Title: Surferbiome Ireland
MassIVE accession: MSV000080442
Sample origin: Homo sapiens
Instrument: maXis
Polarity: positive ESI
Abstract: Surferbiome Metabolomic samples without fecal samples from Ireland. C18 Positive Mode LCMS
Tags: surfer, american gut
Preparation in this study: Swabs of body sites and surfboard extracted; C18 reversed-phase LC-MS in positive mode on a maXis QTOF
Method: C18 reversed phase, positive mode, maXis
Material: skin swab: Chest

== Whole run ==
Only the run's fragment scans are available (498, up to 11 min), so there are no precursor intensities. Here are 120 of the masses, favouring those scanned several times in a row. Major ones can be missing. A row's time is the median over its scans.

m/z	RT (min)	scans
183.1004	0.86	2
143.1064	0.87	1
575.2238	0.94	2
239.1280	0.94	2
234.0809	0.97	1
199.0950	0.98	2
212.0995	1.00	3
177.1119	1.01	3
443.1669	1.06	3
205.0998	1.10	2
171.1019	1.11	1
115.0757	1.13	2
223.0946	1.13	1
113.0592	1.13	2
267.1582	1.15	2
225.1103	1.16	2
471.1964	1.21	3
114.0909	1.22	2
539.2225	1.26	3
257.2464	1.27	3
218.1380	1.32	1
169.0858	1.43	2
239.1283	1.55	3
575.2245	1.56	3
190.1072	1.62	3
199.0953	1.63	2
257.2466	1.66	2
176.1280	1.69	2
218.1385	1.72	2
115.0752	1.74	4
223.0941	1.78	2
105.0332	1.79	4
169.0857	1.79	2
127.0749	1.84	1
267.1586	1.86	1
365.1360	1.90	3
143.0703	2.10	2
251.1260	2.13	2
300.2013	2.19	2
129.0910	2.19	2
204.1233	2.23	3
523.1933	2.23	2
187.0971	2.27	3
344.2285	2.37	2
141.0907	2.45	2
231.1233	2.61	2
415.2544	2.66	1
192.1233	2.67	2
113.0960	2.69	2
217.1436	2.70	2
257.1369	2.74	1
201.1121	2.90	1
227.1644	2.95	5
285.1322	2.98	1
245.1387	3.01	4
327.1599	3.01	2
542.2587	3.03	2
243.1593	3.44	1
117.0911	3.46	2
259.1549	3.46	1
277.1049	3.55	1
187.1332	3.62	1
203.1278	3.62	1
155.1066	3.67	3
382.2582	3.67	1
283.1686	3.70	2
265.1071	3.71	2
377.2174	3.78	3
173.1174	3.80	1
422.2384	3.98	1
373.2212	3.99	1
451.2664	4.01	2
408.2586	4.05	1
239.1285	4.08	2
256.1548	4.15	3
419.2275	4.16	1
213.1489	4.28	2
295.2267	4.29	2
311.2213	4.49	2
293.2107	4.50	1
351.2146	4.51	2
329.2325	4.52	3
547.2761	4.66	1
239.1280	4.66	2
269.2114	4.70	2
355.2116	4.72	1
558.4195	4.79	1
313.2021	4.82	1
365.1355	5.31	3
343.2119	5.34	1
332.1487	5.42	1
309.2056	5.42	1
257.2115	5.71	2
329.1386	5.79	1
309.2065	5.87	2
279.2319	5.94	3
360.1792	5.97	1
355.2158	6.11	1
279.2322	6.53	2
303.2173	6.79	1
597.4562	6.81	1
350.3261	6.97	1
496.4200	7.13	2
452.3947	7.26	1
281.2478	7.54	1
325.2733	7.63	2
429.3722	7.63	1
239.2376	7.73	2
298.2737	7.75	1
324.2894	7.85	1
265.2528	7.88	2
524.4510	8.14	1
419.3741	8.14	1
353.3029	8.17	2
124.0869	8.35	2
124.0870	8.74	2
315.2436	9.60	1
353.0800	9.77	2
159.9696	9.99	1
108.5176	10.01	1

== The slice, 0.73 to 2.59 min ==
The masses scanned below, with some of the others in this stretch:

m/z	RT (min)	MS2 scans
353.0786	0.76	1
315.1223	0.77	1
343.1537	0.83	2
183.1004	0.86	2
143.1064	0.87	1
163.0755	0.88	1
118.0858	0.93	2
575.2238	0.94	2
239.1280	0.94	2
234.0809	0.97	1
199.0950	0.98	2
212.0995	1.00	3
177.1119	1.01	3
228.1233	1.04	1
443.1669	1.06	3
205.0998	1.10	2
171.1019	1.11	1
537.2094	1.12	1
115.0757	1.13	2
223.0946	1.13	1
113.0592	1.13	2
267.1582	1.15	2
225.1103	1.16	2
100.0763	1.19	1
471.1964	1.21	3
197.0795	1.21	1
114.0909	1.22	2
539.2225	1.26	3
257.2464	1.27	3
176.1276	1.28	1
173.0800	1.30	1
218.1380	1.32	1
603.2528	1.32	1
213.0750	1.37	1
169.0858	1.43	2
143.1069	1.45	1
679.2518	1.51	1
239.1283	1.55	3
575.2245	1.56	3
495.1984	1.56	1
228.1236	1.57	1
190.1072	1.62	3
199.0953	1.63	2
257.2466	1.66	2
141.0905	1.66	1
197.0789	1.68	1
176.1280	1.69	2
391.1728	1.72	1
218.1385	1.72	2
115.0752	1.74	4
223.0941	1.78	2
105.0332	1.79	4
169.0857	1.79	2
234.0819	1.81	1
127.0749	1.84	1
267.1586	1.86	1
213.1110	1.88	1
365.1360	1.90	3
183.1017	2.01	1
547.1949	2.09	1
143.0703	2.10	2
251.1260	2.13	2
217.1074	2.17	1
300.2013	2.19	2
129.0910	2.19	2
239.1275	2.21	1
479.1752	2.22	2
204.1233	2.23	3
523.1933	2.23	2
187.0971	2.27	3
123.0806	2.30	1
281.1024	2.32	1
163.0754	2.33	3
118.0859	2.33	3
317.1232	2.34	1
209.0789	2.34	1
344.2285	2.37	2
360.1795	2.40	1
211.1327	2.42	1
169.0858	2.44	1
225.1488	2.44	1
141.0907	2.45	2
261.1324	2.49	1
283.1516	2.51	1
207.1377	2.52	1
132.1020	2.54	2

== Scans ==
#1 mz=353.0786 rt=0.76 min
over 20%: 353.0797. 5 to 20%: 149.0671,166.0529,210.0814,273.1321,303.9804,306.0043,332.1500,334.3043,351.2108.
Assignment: Best ion formula, uncertain: C18H18KO5+. This ion alone may not settle the call.

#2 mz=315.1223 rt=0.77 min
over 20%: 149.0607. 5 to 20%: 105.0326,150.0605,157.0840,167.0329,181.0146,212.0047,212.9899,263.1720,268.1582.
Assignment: Likely formula C18H18O5 ([M+H]+, ion C18H19O5+). This scan alone may not settle the call. (p = 0.86).
Chance of each structure for C18H18O5 [M+H]+:
  0.35 Diethylene glycol dibenzoate, O=C(OCCOCCOC(=O)c1ccccc1)c1ccccc1
  0.65 not listed
Peaks:
  105.0326 = C7H5O+
  149.0607 = C9H9O2+
  167.0329 = C8H7O4+

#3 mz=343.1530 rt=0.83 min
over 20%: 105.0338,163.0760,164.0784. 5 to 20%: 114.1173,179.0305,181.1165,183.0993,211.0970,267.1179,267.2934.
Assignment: Tentatively Di(propylene glycol) dibenzoate, CC(COCC(C)OC(=O)c1ccccc1)OC(=O)c1ccccc1 or a related isomer (C20H22O5, [M+H]+). (p = 0.57).
Chance of each structure for C20H22O5 [M+H]+:
  0.31 Di(propylene glycol) dibenzoate, CC(COCC(C)OC(=O)c1ccccc1)OC(=O)c1ccccc1
  0.04 3-(3-benzoyloxypropoxy)propyl benzoate, O=C(OCCCOCCCOC(=O)c1ccccc1)c1ccccc1
  0.65 not listed
Peaks:
  105.0338 = C7H5O+
  163.0760 = C10H11O2+
  211.0970 = C11H15O4+

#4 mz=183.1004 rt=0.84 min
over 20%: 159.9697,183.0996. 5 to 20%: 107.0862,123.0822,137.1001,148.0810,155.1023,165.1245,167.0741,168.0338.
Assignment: Best ion formula, uncertain: C6H11N6O+. This scan alone may not settle the call.

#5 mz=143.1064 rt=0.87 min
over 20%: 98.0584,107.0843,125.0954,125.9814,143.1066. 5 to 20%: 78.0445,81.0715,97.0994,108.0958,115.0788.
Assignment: Ion formula C8H15O2+; adduct and structure open.

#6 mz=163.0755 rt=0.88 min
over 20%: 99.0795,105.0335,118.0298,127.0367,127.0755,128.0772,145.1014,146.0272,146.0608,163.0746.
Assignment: Ion formula C10H11O2+; adduct and structure open. May be an in-source fragment.

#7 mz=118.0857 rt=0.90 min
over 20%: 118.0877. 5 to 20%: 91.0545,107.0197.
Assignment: Best ion formula, uncertain: C5H12NO2+. This scan alone may not settle the call.

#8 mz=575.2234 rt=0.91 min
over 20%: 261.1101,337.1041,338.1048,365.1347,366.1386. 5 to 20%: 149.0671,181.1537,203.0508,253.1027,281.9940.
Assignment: Best ion formula, uncertain: C31H36NaO9+. This scan alone may not settle the call. (p = 0.72).
Peaks:
  253.1027 = C20H13+
  261.1101 = C13H18NaO4+
  337.1041 = C18H18NaO5+
  365.1347 = C20H22NaO5+

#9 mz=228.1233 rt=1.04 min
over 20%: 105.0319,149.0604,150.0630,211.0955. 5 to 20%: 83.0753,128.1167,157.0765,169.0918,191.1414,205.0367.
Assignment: Ion formula C11H18NO4+; adduct and structure open. (p = 0.97).
Chance of each structure for C11H14O4 [M+NH4]+:
  0.20 2-(2-Hydroxyethoxy)ethyl benzoate, O=C(OCCOCCO)c1ccccc1
  0.80 not listed
Peaks:
  149.0604 = C9H9O2+
  211.0955 = C11H15O4+ (NH3 lost)

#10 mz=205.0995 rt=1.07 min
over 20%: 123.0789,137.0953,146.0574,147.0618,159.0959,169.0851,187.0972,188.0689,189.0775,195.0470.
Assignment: No annotation.

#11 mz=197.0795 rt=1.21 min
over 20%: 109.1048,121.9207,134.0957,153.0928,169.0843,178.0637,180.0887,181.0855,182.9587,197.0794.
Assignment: Mass differences fit CO to 169.0843. Small ions: 134.0957 C9H12N+.

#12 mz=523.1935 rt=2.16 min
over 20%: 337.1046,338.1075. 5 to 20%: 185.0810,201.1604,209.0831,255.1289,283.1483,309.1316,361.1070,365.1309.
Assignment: Candidate ion formulas, none certain: C24H31N2O11+ 0.09.

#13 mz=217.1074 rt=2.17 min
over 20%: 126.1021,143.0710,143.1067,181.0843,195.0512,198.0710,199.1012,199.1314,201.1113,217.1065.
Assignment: Best ion formula, uncertain: C10H17O5+. This scan alone may not settle the call. Much of the strong signal is not assigned to this ion.

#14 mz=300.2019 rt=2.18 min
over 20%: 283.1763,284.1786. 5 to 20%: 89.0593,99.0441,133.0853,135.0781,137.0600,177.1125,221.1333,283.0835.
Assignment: Likely Hexaethylene glycol, OCCOCCOCCOCCOCCOCCO (C12H26O7, [M+NH4]+). This scan alone may not settle the call. (p = 0.86).
Chance of each structure for C12H26O7 [M+NH4]+:
  0.86 Hexaethylene glycol, OCCOCCOCCOCCOCCOCCO
  0.14 not listed
Peaks:
  89.0593 = C4H9O2+ (*CCOCCO)
  99.0441 = C5H7O2+
  133.0853 = C6H13O3+ (*CCOCCOCCO)
  137.0600 = C8H9O2+
  283.1763 = C12H27O7+ (NH3 lost)

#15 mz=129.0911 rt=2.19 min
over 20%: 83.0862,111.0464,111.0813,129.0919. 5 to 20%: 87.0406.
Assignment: Likely formula C7H12O2 ([M+H]+, ion C7H13O2+). (p = 0.83).
Chance of each structure for C7H12O2 [M+H]+:
  0.07 1-cyclobutyl-1-hydroxypropan-2-one, CC(=O)C(O)C1CCC1
  0.07 5-propyloxolan-2-one, CCCC1CCC(=O)O1
  0.06 2,2,4-trimethyloxolan-3-one, CC1COC(C)(C)C1=O
  0.04 CC1CCC(=O)OC1C
  0.76 not listed
Peaks:
  83.0862 = C6H11+ (CH2O2 lost)
  111.0813 = C7H11O+ (H2O lost)
  129.0919 = C7H13O2+ (precursor)

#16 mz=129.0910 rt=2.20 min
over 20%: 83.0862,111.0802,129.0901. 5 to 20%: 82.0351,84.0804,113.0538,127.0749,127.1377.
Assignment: Mass differences fit H2O to 111.0802, CH2O2 to 83.0862. Small ions: 84.0804 C5H10N+, 83.0862 C6H11+. Possible markers: 84.0804 (lysine or pipecolate immonium).

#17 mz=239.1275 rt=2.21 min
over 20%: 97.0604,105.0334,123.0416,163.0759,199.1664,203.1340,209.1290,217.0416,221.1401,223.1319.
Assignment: Unassigned.

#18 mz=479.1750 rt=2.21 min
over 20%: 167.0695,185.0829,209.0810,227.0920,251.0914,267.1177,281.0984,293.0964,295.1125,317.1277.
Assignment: Ion formula C20H31O13+; adduct and structure open. This scan alone may not settle the call.

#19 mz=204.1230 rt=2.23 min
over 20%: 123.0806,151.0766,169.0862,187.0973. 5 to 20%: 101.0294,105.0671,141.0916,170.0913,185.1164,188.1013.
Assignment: Likely formula C9H14O4 ([M+NH4]+, ion C9H18NO4+). This scan alone may not settle the call. (p = 0.92).
Peaks:
  123.0806 = C8H11O+
  141.0916 = C8H13O2+ (CH5NO2 lost)
  169.0862 = C9H13O3+ (H2O + NH3 lost)
  187.0973 = C9H15O4+ (NH3 lost)

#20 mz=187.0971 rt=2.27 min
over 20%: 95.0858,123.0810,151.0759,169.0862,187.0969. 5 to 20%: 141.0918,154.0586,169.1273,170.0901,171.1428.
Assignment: Elutes with scan 19, and the two masses fit one molecule, C9H14O4, as [M+NH4]+ there and [M+H]+ here. So this ion is probably C9H15O4+.
Peaks:
  95.0858 = C7H11+ (C2H4O4 lost)
  123.0810 = C8H11O+ (CH2O2 + H2O lost)
  141.0918 = C8H13O2+ (CH2O2 lost)
  151.0759 = C9H11O2+ (2 H2O lost)
  169.0862 = C9H13O3+ (H2O lost)
  187.0969 = C9H15O4+ (precursor)

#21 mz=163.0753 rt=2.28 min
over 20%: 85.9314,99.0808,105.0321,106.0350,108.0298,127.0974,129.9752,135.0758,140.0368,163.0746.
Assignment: Likely formula C10H10O2 ([M+H]+, ion C10H11O2+).

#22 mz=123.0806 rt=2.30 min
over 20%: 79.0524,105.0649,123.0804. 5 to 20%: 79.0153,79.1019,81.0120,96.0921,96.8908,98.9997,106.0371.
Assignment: Best ion formula, uncertain: C8H11O+. This scan alone may not settle the call. Much of the strong signal is not assigned to this ion.

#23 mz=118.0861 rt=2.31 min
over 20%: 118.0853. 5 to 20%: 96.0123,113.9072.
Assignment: Best ion formula, uncertain: C5H12NO2+. This scan alone may not settle the call.

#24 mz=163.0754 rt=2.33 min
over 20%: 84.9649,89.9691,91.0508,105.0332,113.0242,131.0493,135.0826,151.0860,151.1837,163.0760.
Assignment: Best ion formula, uncertain: C10H11O2+. May be an in-source fragment.

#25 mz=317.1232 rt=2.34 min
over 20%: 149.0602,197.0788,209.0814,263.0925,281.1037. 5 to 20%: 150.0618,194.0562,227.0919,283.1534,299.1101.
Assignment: Likely formula C14H20O8 ([M+H]+, ion C14H21O8+). (p = 0.87).
Peaks:
  149.0602 = C9H9O2+
  194.0562 = C10H10O4+•
  209.0814 = C11H13O4+
  227.0919 = C11H15O5+ (C3H6O3 lost)
  263.0925 = C14H15O5+ (3 H2O lost)
  281.1037 = C14H17O6+ (2 H2O lost)

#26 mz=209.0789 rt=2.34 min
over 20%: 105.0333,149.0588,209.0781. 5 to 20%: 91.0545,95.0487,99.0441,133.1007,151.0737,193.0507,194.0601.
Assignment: Best ion formula, uncertain: C9H14NaO4+. (p = 0.80).
Peaks:
  91.0545 = C7H7+
  95.0487 = C6H7O+
  99.0441 = C5H7O2+
  105.0333 = C7H5O+
  149.0588 = C9H9O2+
  151.0737 = C7H12NaO2+ (C2H2O2 lost)
  209.0781 = C9H14NaO4+ (precursor)

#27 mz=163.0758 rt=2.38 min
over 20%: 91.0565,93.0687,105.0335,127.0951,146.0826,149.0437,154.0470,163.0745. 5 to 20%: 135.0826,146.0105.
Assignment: Best ion formula, uncertain: C10H11O2+. May be an in-source fragment.

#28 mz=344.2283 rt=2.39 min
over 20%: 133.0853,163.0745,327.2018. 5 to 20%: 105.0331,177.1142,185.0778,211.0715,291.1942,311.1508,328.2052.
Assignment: Likely heptaethylene glycol, OCCOCCOCCOCCOCCOCCOCCO (C14H30O8, [M+NH4]+). This scan alone may not settle the call. (p = 0.86).
Chance of each structure for C14H30O8 [M+NH4]+:
  0.86 heptaethylene glycol, OCCOCCOCCOCCOCCOCCOCCO
  0.14 not listed
Peaks:
  105.0331 = C7H5O+
  133.0853 = C6H13O3+ (*CCOCCOCCO)
  163.0745 = C10H11O2+
  177.1142 = C11H15NO+•
  327.2018 = C14H31O8+ (NH3 lost)

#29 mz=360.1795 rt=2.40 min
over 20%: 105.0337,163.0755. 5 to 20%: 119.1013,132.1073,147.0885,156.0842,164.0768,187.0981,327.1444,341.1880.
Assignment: Ion formula C20H26NO5+; adduct and structure open. This scan alone may not settle the call. (p = 0.94).
Peaks:
  105.0337 = C7H5O+
  163.0755 = C10H11O2+

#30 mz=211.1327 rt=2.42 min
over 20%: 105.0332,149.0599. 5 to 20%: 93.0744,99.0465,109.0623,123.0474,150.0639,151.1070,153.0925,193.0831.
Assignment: Likely formula C12H18O3 ([M+H]+, ion C12H19O3+). (p = 0.74).
Peaks:
  105.0332 = C7H5O+
  149.0599 = C9H9O2+

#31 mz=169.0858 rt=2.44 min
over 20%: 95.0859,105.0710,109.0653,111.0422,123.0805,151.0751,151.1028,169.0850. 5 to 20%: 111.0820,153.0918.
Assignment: Likely formula C9H12O3 ([M+H]+, ion C9H13O3+). (p = 0.79).
Peaks:
  95.0859 = C7H11+ (C2H2O3 lost)
  109.0653 = C7H9O+ (C2H4O2 lost)
  123.0805 = C8H11O+ (CH2O2 lost)
  151.0751 = C9H11O2+ (H2O lost)
  169.0850 = C9H13O3+ (precursor)

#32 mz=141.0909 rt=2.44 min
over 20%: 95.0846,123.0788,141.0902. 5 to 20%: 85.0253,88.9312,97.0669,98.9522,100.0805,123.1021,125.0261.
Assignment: Ion formula C8H13O2+; adduct and structure open.

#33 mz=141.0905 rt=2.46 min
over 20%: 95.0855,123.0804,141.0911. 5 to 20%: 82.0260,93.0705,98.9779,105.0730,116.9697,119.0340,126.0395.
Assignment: Best ion formula, uncertain: C8H13O2+.

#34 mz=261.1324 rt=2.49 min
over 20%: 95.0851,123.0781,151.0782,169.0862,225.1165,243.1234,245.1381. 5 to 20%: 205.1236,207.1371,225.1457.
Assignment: Best ion formula, uncertain: C12H21O6+. This scan alone may not settle the call.

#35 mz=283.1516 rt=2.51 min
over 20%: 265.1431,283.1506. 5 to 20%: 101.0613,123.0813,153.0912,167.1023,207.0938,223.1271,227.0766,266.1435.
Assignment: Unknown.

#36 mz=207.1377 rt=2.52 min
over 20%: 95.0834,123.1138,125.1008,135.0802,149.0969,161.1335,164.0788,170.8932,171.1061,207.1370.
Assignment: Ion formula C13H19O2+; adduct and structure open. Much of the strong signal is not assigned to this ion.

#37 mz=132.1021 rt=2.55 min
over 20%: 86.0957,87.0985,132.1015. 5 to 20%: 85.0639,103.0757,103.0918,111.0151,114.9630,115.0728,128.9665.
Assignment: Likely formula C6H13NO2 ([M+H]+, ion C6H14NO2+).

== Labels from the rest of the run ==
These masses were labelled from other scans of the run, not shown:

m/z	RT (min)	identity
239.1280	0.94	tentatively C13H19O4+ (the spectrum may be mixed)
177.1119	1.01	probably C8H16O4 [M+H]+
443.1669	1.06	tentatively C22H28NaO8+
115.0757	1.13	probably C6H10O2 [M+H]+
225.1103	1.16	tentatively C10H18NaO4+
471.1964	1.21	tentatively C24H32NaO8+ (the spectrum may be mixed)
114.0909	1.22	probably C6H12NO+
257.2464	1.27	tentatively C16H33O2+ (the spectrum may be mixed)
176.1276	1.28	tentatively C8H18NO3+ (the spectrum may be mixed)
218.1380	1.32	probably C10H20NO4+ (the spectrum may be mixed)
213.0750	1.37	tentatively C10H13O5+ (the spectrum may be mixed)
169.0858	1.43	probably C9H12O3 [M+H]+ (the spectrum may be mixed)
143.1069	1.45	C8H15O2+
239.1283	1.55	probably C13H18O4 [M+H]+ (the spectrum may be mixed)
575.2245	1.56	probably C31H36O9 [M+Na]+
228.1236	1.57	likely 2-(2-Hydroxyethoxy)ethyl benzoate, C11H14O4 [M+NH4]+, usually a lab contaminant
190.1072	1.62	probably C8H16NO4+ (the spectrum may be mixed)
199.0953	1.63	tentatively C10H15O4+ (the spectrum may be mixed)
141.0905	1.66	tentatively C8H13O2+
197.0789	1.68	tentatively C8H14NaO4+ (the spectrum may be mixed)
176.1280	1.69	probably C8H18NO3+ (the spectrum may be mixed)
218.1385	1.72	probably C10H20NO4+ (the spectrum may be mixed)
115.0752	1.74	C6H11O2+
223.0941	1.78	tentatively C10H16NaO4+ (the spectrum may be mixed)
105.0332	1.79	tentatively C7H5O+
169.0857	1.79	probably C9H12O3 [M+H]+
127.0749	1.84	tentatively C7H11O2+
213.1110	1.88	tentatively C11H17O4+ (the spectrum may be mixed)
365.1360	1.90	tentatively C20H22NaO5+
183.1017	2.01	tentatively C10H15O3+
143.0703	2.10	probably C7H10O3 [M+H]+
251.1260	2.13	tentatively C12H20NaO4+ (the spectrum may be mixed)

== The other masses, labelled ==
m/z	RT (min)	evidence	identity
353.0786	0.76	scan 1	tentatively C18H18KO5+
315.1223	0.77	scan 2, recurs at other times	probably C18H18O5 [M+H]+ (perhaps background, or a peak's tail)
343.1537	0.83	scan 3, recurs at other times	tentatively Di(propylene glycol) dibenzoate or an isomer, C20H22O5 [M+H]+, usually a lab contaminant (perhaps background, or a peak's tail)
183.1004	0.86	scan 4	tentatively C6H11N6O+
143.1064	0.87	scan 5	probably C8H15O2+
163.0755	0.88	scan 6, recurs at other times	probably C10H11O2+ (perhaps background, or a peak's tail)
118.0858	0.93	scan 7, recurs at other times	tentatively C5H12NO2+ (perhaps background, or a peak's tail)
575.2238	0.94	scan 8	tentatively C31H36NaO9+
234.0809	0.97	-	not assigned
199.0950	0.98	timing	probably [M+Na]+ of the molecule that gives 177.1119 (C8H16O4)
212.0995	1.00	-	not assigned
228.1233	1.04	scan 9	C11H18NO4+
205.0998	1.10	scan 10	not assigned
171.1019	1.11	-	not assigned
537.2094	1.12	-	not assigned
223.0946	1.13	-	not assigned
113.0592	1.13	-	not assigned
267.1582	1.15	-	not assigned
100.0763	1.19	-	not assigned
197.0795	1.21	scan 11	not assigned
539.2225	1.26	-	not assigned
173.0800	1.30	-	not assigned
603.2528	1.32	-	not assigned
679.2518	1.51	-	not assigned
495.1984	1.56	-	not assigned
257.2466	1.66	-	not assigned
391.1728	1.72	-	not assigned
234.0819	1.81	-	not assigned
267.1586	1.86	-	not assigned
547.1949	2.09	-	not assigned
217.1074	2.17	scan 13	tentatively C10H17O5+ (the spectrum may be mixed)
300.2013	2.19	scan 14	likely Hexaethylene glycol, C12H26O7 [M+NH4]+, usually a lab contaminant
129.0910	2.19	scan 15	probably C7H12O2 [M+H]+
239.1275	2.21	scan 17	not assigned
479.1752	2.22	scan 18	probably C20H31O13+
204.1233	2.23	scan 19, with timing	probably [M+NH4]+ of the molecule that gives 187.0971 (C9H14O4)
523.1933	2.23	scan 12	not assigned
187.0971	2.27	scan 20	probably C9H14O4 [M+H]+
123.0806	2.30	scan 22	tentatively C8H11O+ (the spectrum may be mixed)
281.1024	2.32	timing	probably [M+H-2H2O]+ of the molecule that gives 317.1232 (C14H20O8)
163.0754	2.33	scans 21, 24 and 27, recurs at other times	probably C10H10O2 [M+H]+ (perhaps background, or a peak's tail)
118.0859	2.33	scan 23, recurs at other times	tentatively C5H12NO2+ (perhaps background, or a peak's tail)
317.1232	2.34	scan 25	probably C14H20O8 [M+H]+
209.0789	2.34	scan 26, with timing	probably [M+Na]+ of the molecule that gives 187.0971 (C9H14O4)
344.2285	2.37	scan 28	likely heptaethylene glycol, C14H30O8 [M+NH4]+, usually a lab contaminant
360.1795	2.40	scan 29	probably C20H26NO5+
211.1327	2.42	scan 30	probably C12H18O3 [M+H]+
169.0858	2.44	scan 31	probably C9H12O3 [M+H]+
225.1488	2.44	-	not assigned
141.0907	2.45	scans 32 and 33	probably C8H13O2+
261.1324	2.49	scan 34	tentatively C12H21O6+
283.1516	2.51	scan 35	not assigned
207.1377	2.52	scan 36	probably C13H19O2+ (the spectrum may be mixed)
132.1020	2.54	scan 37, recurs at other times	probably C6H13NO2 [M+H]+ (perhaps background, or a peak's tail)

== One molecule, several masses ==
- At 1.01 min, 2 masses probably come from one molecule, C8H16O4: 177.1119 [M+H]+ and 199.0950 [M+Na]+.
- At 2.27 min, 3 masses probably come from one molecule, C9H14O4: 187.0971 [M+H]+, 209.0789 [M+Na]+ and 204.1233 [M+NH4]+.
- At 2.34 min, 2 masses probably come from one molecule, C14H20O8: 317.1232 [M+H]+ and 281.1024 [M+H-2H2O]+.